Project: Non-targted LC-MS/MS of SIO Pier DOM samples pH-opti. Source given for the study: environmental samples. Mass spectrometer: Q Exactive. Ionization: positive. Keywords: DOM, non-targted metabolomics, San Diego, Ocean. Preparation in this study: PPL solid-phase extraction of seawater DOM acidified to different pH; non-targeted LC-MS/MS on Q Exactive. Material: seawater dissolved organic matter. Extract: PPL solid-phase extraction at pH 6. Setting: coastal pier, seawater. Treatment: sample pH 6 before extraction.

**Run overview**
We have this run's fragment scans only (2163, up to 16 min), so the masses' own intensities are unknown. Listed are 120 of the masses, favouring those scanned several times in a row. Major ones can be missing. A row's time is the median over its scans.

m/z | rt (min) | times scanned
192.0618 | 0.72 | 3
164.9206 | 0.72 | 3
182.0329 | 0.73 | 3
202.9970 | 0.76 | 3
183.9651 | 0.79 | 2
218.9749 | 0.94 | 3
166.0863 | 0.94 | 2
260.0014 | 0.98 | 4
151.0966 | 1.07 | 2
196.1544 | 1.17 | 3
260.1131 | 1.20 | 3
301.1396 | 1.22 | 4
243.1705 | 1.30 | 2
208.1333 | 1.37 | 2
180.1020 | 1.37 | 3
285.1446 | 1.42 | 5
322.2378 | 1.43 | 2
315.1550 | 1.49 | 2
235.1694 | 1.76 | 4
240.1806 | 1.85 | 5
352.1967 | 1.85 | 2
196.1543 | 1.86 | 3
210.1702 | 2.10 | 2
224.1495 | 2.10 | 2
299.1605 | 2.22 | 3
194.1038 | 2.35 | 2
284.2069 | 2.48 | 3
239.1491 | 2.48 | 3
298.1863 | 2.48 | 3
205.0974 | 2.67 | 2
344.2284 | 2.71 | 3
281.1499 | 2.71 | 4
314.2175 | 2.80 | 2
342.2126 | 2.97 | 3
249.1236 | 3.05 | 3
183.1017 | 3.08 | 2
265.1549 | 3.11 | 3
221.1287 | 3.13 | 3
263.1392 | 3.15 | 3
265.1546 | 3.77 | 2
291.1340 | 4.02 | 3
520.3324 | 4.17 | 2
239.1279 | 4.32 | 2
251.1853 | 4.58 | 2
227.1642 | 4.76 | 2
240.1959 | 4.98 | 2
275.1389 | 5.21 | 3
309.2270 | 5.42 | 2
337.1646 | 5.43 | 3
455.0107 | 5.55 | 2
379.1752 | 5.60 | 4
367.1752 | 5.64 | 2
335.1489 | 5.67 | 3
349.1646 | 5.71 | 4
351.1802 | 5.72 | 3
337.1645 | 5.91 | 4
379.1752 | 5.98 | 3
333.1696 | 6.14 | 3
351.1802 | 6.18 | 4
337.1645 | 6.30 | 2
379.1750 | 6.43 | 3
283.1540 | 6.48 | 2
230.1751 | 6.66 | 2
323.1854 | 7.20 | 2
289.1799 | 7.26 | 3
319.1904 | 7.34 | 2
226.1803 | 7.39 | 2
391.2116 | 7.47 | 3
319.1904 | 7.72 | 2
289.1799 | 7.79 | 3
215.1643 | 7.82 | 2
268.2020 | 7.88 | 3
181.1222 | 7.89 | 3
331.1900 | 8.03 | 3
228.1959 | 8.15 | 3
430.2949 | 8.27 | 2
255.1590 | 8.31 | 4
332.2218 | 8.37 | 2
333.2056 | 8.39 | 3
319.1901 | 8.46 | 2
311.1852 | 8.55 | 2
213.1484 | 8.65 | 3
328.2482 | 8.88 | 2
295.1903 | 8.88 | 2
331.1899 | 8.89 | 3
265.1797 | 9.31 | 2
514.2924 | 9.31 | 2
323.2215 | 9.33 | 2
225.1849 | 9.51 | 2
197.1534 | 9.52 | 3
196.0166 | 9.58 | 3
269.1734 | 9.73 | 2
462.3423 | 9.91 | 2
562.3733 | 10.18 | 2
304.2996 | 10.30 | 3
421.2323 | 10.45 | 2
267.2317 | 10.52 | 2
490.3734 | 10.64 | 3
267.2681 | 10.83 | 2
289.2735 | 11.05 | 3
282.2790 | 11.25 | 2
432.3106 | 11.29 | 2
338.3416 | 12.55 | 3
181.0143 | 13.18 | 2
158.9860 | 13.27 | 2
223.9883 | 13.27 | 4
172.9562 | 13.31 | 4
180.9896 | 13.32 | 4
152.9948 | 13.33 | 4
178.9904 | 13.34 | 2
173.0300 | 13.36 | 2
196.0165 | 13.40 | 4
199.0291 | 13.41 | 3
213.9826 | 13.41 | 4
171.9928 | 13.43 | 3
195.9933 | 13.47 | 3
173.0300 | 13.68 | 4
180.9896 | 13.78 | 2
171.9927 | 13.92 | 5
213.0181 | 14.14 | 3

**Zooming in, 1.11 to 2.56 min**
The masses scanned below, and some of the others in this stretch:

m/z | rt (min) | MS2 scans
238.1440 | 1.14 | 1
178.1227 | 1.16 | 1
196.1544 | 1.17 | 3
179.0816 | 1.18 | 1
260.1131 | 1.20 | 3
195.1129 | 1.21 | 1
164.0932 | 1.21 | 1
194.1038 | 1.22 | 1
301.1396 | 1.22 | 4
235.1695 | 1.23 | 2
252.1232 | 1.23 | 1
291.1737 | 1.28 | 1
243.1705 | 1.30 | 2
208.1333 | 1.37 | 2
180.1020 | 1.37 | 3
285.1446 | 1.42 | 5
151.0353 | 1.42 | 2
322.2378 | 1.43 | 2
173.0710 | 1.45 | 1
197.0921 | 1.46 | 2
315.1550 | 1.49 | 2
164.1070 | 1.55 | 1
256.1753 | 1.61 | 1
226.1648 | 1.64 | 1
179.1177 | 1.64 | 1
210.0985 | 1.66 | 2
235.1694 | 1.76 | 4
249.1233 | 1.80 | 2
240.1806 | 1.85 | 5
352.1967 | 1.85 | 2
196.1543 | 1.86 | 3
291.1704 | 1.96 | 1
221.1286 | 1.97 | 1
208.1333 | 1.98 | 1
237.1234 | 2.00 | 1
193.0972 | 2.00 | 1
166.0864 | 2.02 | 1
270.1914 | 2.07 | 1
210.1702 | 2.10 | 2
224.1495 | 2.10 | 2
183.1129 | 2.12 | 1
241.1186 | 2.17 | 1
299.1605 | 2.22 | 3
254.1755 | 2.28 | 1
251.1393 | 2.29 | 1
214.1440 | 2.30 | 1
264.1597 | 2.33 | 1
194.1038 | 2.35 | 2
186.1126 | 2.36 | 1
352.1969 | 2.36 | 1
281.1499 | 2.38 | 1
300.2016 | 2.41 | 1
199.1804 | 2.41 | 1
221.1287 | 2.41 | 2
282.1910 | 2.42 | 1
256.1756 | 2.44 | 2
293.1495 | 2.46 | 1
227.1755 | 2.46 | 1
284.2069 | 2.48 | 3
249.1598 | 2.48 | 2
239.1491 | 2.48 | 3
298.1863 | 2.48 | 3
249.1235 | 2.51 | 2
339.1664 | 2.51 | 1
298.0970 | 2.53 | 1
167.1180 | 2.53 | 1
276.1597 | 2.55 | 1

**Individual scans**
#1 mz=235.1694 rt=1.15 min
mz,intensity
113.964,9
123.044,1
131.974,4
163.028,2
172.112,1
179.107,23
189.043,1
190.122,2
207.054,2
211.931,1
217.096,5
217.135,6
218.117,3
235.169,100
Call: Composition C15H23O2+; not identified further.

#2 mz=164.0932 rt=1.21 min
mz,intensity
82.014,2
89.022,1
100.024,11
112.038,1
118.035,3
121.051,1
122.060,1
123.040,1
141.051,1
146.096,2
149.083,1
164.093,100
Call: Composition C7H10N5+; not identified further.

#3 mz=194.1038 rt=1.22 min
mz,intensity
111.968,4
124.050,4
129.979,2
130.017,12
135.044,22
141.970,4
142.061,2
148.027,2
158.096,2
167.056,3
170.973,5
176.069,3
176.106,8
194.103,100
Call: Tentative composition C8H12N5O+. This spectrum alone may not be enough to confirm it.

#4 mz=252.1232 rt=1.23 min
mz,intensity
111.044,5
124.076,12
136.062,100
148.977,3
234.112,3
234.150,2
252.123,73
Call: Composition C13H18NO4+; not identified further. This scan alone may not settle the call.

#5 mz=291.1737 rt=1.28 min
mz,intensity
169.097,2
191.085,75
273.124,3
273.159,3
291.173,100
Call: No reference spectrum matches. Ranked ion formulas (unconfirmed): C13H27N2O3S+, score 0.74. Top candidate: [M+H]+ of C13H26N2O3S.

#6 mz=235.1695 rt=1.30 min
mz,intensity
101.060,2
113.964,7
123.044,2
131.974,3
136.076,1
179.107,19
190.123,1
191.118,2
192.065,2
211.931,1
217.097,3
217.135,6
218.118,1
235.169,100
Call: C15H23O2+; most likely C15H22O2 as [M+H]+. No structure assigned. Confidence 0.81.
Assigned peaks: m/z 101.060 C5H9O2+ | m/z 123.044 C7H7O2+ | m/z 179.107 C11H15O2+ (loss of C4H8) | m/z 235.169 C15H23O2+ precursor

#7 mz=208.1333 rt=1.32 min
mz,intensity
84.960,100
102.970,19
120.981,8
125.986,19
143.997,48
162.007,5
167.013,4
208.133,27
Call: Tentative composition C12H18NO2+. This spectrum alone may not be enough to confirm it. Some main peaks are unassigned, so the spectrum may be mixed.

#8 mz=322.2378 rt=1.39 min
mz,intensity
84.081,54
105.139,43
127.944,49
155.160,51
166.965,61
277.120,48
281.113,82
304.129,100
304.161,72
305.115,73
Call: Tentative composition C19H32NO3+.

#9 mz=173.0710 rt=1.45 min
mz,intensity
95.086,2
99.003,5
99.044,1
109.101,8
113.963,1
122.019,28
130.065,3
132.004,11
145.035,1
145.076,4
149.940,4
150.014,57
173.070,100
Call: Tentative composition C10H9N2O+. This spectrum alone may not be enough to confirm it.

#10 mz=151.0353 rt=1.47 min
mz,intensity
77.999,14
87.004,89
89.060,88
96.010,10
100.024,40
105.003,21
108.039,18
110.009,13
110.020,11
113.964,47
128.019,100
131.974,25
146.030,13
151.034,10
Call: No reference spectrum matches. No formula scored well.

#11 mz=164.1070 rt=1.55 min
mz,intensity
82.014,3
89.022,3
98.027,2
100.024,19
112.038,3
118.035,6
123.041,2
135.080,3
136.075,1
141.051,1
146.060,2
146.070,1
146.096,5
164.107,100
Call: C10H14NO+; most likely C10H13NO as [M+H]+. No structure assigned.

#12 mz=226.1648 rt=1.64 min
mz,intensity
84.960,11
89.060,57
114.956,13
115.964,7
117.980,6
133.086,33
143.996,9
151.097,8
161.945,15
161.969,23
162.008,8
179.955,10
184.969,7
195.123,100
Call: Tentative composition C9H24NO5+. This spectrum alone may not be enough to confirm it. Confidence 0.83.
Candidates for C9H20O5 [M+NH4]+, with the chance of each: COCCOCCOCCOCCO 0.47 | other 0.53
Assigned peaks: m/z 89.060 C4H9O2+ | m/z 133.086 C6H13O3+ | m/z 151.097 C6H15O4+ (loss of C3H9NO) | m/z 195.123 C8H19O5+ (loss of CH5N)

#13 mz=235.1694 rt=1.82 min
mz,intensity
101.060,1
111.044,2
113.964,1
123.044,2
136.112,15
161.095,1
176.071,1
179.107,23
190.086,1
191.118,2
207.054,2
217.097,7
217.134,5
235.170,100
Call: Composition C15H23O2+; not identified further.

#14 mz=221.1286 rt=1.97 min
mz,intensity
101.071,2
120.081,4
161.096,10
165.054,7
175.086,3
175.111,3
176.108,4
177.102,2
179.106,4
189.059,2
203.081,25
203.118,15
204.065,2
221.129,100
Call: Tentative composition C12H17N2O2+. This spectrum alone may not be enough to confirm it. Confidence 0.83.
Assigned peaks: m/z 101.071 C4H9N2O+ | m/z 120.081 C8H10N+ | m/z 161.096 C11H13O+ (loss of CH4N2O) | m/z 175.086 C10H11N2O+ (loss of C2H6O) | m/z 176.108 C11H14NO+ (loss of CH3NO) | m/z 177.102 C10H13N2O+ (loss of C2H4O) | m/z 179.106 C11H15O2+ (loss of CH2N2) | m/z 203.118 C12H15N2O+ (loss of H2O) | m/z 221.129 C12H17N2O2+ precursor

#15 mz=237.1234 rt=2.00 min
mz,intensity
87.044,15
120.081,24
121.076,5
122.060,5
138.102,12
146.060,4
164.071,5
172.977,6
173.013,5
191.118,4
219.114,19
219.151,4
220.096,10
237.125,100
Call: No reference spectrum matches. No formula scored well. Losses from the precursor: NH3 to 220.096, H2O to 219.114, CH2O2 to 191.118, C3H9NO2 to 146.060. Low-mass fragments fit 122.060 C7H8NO+, 121.076 C7H9N2+, 120.081 C8H10N+, 87.044 C4H7O2+. Commonly read as 120.081 (phenylalanine immonium), though other structures fit.

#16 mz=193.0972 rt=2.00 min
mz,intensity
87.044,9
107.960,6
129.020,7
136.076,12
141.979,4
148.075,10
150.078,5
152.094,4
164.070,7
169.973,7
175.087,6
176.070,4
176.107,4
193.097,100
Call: C10H13N2O2+; most likely C10H12N2O2 as [M+H]+. No structure assigned. Confidence 0.71.
Assigned peaks: m/z 87.044 C4H7O2+ | m/z 136.076 C8H10NO+ (loss of C2H3NO) | m/z 148.075 C9H10NO+ (loss of CH3NO) | m/z 150.078 C8H10N2O+• | m/z 152.094 C8H12N2O+• | m/z 164.070 C9H10NO2+ (loss of CH3N) | m/z 175.087 C10H11N2O+ (loss of H2O) | m/z 176.070 C10H10NO2+ (loss of NH3) | m/z 193.097 C10H13N2O2+ precursor

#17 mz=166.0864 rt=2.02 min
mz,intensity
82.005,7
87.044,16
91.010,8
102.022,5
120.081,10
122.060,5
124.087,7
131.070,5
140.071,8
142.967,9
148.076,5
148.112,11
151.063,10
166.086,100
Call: C9H12NO2+; most likely C9H11NO2 as [M+H]+. No structure assigned. Confidence 0.82.
Assigned peaks: m/z 82.005 C4H2O2+• | m/z 87.044 C4H7O2+ (loss of C5H5N) | m/z 120.081 C8H10N+ (loss of CH2O2) | m/z 122.060 C7H8NO+ (loss of C2H4O) | m/z 140.071 C7H10NO2+ (loss of C2H2) | m/z 148.076 C9H10NO+ (loss of H2O) | m/z 151.063 C8H9NO2+• | m/z 166.086 C9H12NO2+ precursor

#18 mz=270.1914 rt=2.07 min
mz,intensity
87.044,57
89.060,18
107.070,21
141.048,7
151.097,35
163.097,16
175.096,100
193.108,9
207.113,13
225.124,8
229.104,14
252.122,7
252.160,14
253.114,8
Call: C11H28NO6+; most likely C11H24O6 as [M+NH4]+. No structure assigned. Confidence 0.70.
Assigned peaks: m/z 87.044 C4H7O2+ | m/z 89.060 C4H9O2+ | m/z 107.070 C4H11O3+ | m/z 151.097 C6H15O4+ | m/z 175.096 C8H15O4+ | m/z 193.108 C8H17O5+

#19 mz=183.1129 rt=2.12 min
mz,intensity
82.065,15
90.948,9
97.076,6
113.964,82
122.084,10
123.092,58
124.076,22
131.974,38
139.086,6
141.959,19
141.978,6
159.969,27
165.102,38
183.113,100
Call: Tentative composition C9H15N2O2+.

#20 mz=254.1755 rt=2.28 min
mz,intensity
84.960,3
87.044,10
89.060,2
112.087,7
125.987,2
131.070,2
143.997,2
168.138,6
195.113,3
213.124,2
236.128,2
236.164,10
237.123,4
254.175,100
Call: Tentative composition C14H24NO3+. This scan alone may not settle the call. Confidence 0.51.
Assigned peaks: m/z 87.044 C4H7O2+ | m/z 131.070 C6H11O3+ | m/z 168.138 C10H18NO+ (loss of C4H6O2) | m/z 236.164 C14H22NO2+ (loss of H2O) | m/z 254.175 C14H24NO3+ precursor

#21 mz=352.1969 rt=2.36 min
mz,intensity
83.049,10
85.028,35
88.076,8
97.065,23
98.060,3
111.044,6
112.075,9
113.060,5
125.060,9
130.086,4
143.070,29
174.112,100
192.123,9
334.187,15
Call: C15H30NO8+; most likely C15H29NO8 as [M+H]+. No structure assigned. Confidence 0.87.
Assigned peaks: m/z 83.049 C5H7O+ | m/z 85.028 C4H5O2+ | m/z 88.076 C4H10NO+ | m/z 97.065 C6H9O+ | m/z 111.044 C6H7O2+ | m/z 112.075 C6H10NO+ | m/z 113.060 C6H9O2+ | m/z 125.060 C7H9O2+ | m/z 143.070 C7H11O3+ | m/z 174.112 C8H16NO3+ | m/z 192.123 C8H18NO4+

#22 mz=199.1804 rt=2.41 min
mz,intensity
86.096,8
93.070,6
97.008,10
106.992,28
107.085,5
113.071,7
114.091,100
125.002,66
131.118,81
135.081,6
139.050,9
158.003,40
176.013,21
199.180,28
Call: C11H23N2O+; most likely C11H22N2O as [M+H]+. No structure assigned. Confidence 0.91.
Candidates for C11H22N2O [M+H]+, with the chance of each: CC(=O)NCCCCNC1CCCC1 0.16 | other 0.84
Assigned peaks: m/z 86.096 C5H12N+ | m/z 93.070 C7H9+ | m/z 107.085 C8H11+ | m/z 113.071 C5H9N2O+ (loss of C6H14) | m/z 114.091 C6H12NO+ (loss of C5H11N) | m/z 131.118 C6H15N2O+ (loss of C5H8) | m/z 199.180 C11H23N2O+ precursor

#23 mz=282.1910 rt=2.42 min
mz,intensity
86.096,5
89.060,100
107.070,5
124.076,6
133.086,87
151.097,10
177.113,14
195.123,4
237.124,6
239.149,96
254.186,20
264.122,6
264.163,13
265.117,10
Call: Composition C12H28NO6+; not identified further. Confidence 0.99.
Assigned peaks: m/z 86.096 C5H12N+ | m/z 89.060 C4H9O2+ | m/z 107.070 C4H11O3+ | m/z 124.076 C7H10NO+ | m/z 133.086 C6H13O3+ | m/z 151.097 C6H15O4+ | m/z 177.113 C8H17O4+ | m/z 239.149 C10H23O6+ (loss of C2H5N)

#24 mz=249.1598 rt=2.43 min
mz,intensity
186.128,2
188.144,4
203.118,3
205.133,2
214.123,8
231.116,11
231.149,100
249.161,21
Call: C14H21N2O2+; most likely C14H20N2O2 as [M+H]+. No structure assigned. Confidence 0.73.
Assigned peaks: m/z 214.123 C14H16NO+ (loss of H2O + NH3) | m/z 231.149 C14H19N2O+ (loss of H2O) | m/z 249.161 C14H21N2O2+ precursor

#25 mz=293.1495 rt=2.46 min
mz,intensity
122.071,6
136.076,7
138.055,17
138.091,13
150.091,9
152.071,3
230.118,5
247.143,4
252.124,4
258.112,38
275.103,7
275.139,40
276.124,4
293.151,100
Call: Composition C15H21N2O4+; not identified further. Confidence 0.98.
Candidates for C15H20N2O4 [M+H]+, with the chance of each: Epiderstatin, CC1CC(C)C(O)=NC1=CC(=O)CC1CC(=O)N=C(O)C1 0.10 | other 0.90
Assigned peaks: m/z 136.076 C8H10NO+ | m/z 138.055 C7H8NO2+ | m/z 138.091 C8H12NO+ | m/z 150.091 C9H12NO+ | m/z 152.071 C8H10NO2+ | m/z 230.118 C14H16NO2+ (loss of CH5NO2) | m/z 247.143 C14H19N2O2+ (loss of CH2O2) | m/z 258.112 C15H16NO3+ (loss of H2O + NH3) | m/z 275.139 C15H19N2O3+ (loss of H2O) | m/z 293.151 C15H21N2O4+ precursor

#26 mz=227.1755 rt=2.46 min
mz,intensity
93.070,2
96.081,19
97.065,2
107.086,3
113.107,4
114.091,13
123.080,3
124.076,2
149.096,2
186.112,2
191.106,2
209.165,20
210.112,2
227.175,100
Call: Composition C12H23N2O2+; not identified further. Confidence 1.00.
Assigned peaks: m/z 93.070 C7H9+ | m/z 96.081 C6H10N+ | m/z 97.065 C6H9O+ | m/z 107.086 C8H11+ | m/z 113.107 C6H13N2+ | m/z 114.091 C6H12NO+ | m/z 123.080 C8H11O+ | m/z 124.076 C7H10NO+ | m/z 149.096 C10H13O+ | m/z 209.165 C12H21N2O+ (loss of H2O) | m/z 227.175 C12H23N2O2+ precursor

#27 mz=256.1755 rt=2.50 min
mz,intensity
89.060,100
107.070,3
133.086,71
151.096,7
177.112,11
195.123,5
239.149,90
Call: pentaethylene glycol, OCCOCCOCCOCCOCCO; C10H22O6, [M+NH4]+. No standard was run. Confidence 0.91. Likely class: Organooxygen compounds.
Candidates for C10H22O6 [M+NH4]+, with the chance of each: pentaethylene glycol, OCCOCCOCCOCCOCCO 0.91 | other 0.09
Assigned peaks: m/z 89.060 C4H9O2+ (*CCOCCO) | m/z 133.086 C6H13O3+ (*CCOCCOCCO) | m/z 151.096 C6H15O4+ (*OCCOCCOCCO) | m/z 177.112 C8H17O4+ (*CCOCCOCCOCCO) | m/z 195.123 C8H19O5+ (*OCCOCCOCCOCCO) | m/z 239.149 C10H23O6+ (loss of NH3)

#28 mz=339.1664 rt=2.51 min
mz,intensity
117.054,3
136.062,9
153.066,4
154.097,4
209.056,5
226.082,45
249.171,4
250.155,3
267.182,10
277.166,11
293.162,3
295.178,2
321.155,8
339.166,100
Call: Composition C15H23N4O5+; not identified further. Confidence 0.99. Likely class: Carboxylic acids and derivatives.
Assigned peaks: m/z 117.054 C5H9O3+ | m/z 153.066 C7H9N2O2+ | m/z 154.097 C7H12N3O+ | m/z 209.056 C9H9N2O4+ | m/z 226.082 C9H12N3O4+ | m/z 249.171 C13H21N4O+ (loss of C2H2O4) | m/z 250.155 C13H20N3O2+ (loss of C2H3NO3) | m/z 267.182 C13H23N4O2+ (loss of C2O3) | m/z 277.166 C14H21N4O2+ (loss of CH2O3) | m/z 321.155 C15H21N4O4+ (loss of H2O) | m/z 339.166 C15H23N4O5+ precursor

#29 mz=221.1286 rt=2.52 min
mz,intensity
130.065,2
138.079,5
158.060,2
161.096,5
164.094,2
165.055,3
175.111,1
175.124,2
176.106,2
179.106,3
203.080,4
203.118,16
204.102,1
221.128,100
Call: Composition C12H17N2O2+; not identified further. Confidence 0.99.
Assigned peaks: m/z 130.065 C9H8N+ (loss of C3H9NO2) | m/z 138.079 C7H10N2O+• | m/z 158.060 C10H8NO+ | m/z 161.096 C11H13O+ (loss of CH4N2O) | m/z 164.094 C9H12N2O+• | m/z 176.106 C11H14NO+ (loss of CH3NO) | m/z 179.106 C11H15O2+ (loss of CH2N2) | m/z 203.118 C12H15N2O+ (loss of H2O) | m/z 204.102 C12H14NO2+ (loss of NH3) | m/z 221.128 C12H17N2O2+ precursor

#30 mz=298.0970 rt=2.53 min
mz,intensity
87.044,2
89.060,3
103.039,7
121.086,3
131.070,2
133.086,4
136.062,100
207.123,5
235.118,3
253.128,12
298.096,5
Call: [M+H]+ of C11H15N5O3S; best candidate, uncertain: 5'-methylthioadenosine, CSCC1OC(n2cnc3c(N)ncnc32)C(O)C1O. Confidence 0.64. Likely class: 5'-deoxyribonucleosides.
Candidates for C11H15N5O3S [M+H]+, with the chance of each: 5'-methylthioadenosine, CSCC1OC(n2cnc3c(N)ncnc32)C(O)C1O 0.64 | CSCC1OCC(O)(n2cnc3c(N)ncnc32)C1O 0.04 | other 0.32
Assigned peaks: m/z 103.039 C4H7O3+ | m/z 136.062 C5H6N5+ | m/z 298.096 C11H16N5O3S+ precursor

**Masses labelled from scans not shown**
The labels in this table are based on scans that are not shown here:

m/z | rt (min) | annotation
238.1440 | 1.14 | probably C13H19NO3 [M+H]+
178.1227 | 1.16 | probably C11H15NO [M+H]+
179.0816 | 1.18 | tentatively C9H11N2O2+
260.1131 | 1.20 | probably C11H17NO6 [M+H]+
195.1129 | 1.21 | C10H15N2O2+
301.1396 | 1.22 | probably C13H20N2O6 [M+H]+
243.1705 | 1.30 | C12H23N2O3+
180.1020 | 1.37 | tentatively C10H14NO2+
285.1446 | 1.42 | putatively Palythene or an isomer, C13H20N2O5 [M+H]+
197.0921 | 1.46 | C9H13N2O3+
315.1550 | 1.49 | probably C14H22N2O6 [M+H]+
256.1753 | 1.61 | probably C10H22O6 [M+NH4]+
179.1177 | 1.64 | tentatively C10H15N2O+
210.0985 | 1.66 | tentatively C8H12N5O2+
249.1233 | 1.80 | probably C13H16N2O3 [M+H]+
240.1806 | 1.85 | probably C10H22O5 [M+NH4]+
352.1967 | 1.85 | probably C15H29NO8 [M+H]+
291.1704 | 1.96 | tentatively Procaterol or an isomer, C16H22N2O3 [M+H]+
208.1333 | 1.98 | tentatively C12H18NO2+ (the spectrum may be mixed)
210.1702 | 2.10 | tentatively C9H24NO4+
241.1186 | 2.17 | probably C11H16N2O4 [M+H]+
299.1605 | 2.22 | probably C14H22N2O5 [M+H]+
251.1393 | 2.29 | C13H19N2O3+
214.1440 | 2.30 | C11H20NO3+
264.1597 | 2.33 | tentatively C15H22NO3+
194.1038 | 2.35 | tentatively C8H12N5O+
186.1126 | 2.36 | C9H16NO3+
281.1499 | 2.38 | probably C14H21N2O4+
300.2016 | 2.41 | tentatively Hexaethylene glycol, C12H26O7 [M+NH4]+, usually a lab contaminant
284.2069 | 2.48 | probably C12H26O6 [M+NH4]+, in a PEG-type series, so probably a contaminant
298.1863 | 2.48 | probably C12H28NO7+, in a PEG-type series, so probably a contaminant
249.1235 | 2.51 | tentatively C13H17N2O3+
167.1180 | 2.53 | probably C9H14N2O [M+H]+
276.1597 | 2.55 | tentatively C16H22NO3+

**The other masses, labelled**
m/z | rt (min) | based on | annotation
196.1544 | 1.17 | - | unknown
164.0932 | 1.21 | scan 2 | probably C7H10N5+
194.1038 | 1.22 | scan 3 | tentatively C8H12N5O+
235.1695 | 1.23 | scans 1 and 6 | probably C15H22O2 [M+H]+
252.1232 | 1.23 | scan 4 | probably C13H18NO4+
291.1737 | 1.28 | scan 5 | unknown
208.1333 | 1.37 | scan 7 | tentatively C12H18NO2+ (the spectrum may be mixed)
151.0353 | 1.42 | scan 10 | unknown
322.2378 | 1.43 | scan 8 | tentatively C19H32NO3+
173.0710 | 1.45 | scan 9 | tentatively C10H9N2O+
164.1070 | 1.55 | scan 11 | probably C10H13NO [M+H]+
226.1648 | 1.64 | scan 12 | tentatively C9H24NO5+
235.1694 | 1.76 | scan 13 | probably C15H23O2+
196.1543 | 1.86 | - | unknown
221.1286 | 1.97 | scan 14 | tentatively C12H17N2O2+
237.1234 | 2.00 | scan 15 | unknown
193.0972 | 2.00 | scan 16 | probably C10H12N2O2 [M+H]+
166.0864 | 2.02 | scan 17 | probably C9H11NO2 [M+H]+
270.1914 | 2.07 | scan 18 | probably C11H24O6 [M+NH4]+
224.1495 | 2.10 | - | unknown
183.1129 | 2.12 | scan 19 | tentatively C9H15N2O2+
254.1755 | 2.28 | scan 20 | tentatively C14H24NO3+
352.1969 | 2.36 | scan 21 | probably C15H29NO8 [M+H]+
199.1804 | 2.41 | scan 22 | probably C11H22N2O [M+H]+
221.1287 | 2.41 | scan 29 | C12H17N2O2+
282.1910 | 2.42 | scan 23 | C12H28NO6+
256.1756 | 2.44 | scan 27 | pentaethylene glycol, C10H22O6 [M+NH4]+, usually a lab contaminant
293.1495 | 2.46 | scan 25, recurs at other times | C15H21N2O4+ (perhaps background, or a peak's tail)
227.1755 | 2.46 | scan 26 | C12H23N2O2+
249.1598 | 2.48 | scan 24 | probably C14H20N2O2 [M+H]+
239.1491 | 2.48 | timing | probably [M+H]+ of the molecule that gives 256.1756 (pentaethylene glycol), usually a lab contaminant
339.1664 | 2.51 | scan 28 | C15H23N4O5+
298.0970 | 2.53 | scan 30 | tentatively 5'-methylthioadenosine, C11H15N5O3S [M+H]+

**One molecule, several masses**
- At 2.44 min, 2 masses probably come from one molecule, pentaethylene glycol (C10H22O6), usually a lab contaminant: 256.1756 [M+NH4]+ and 239.1491 [M+H]+.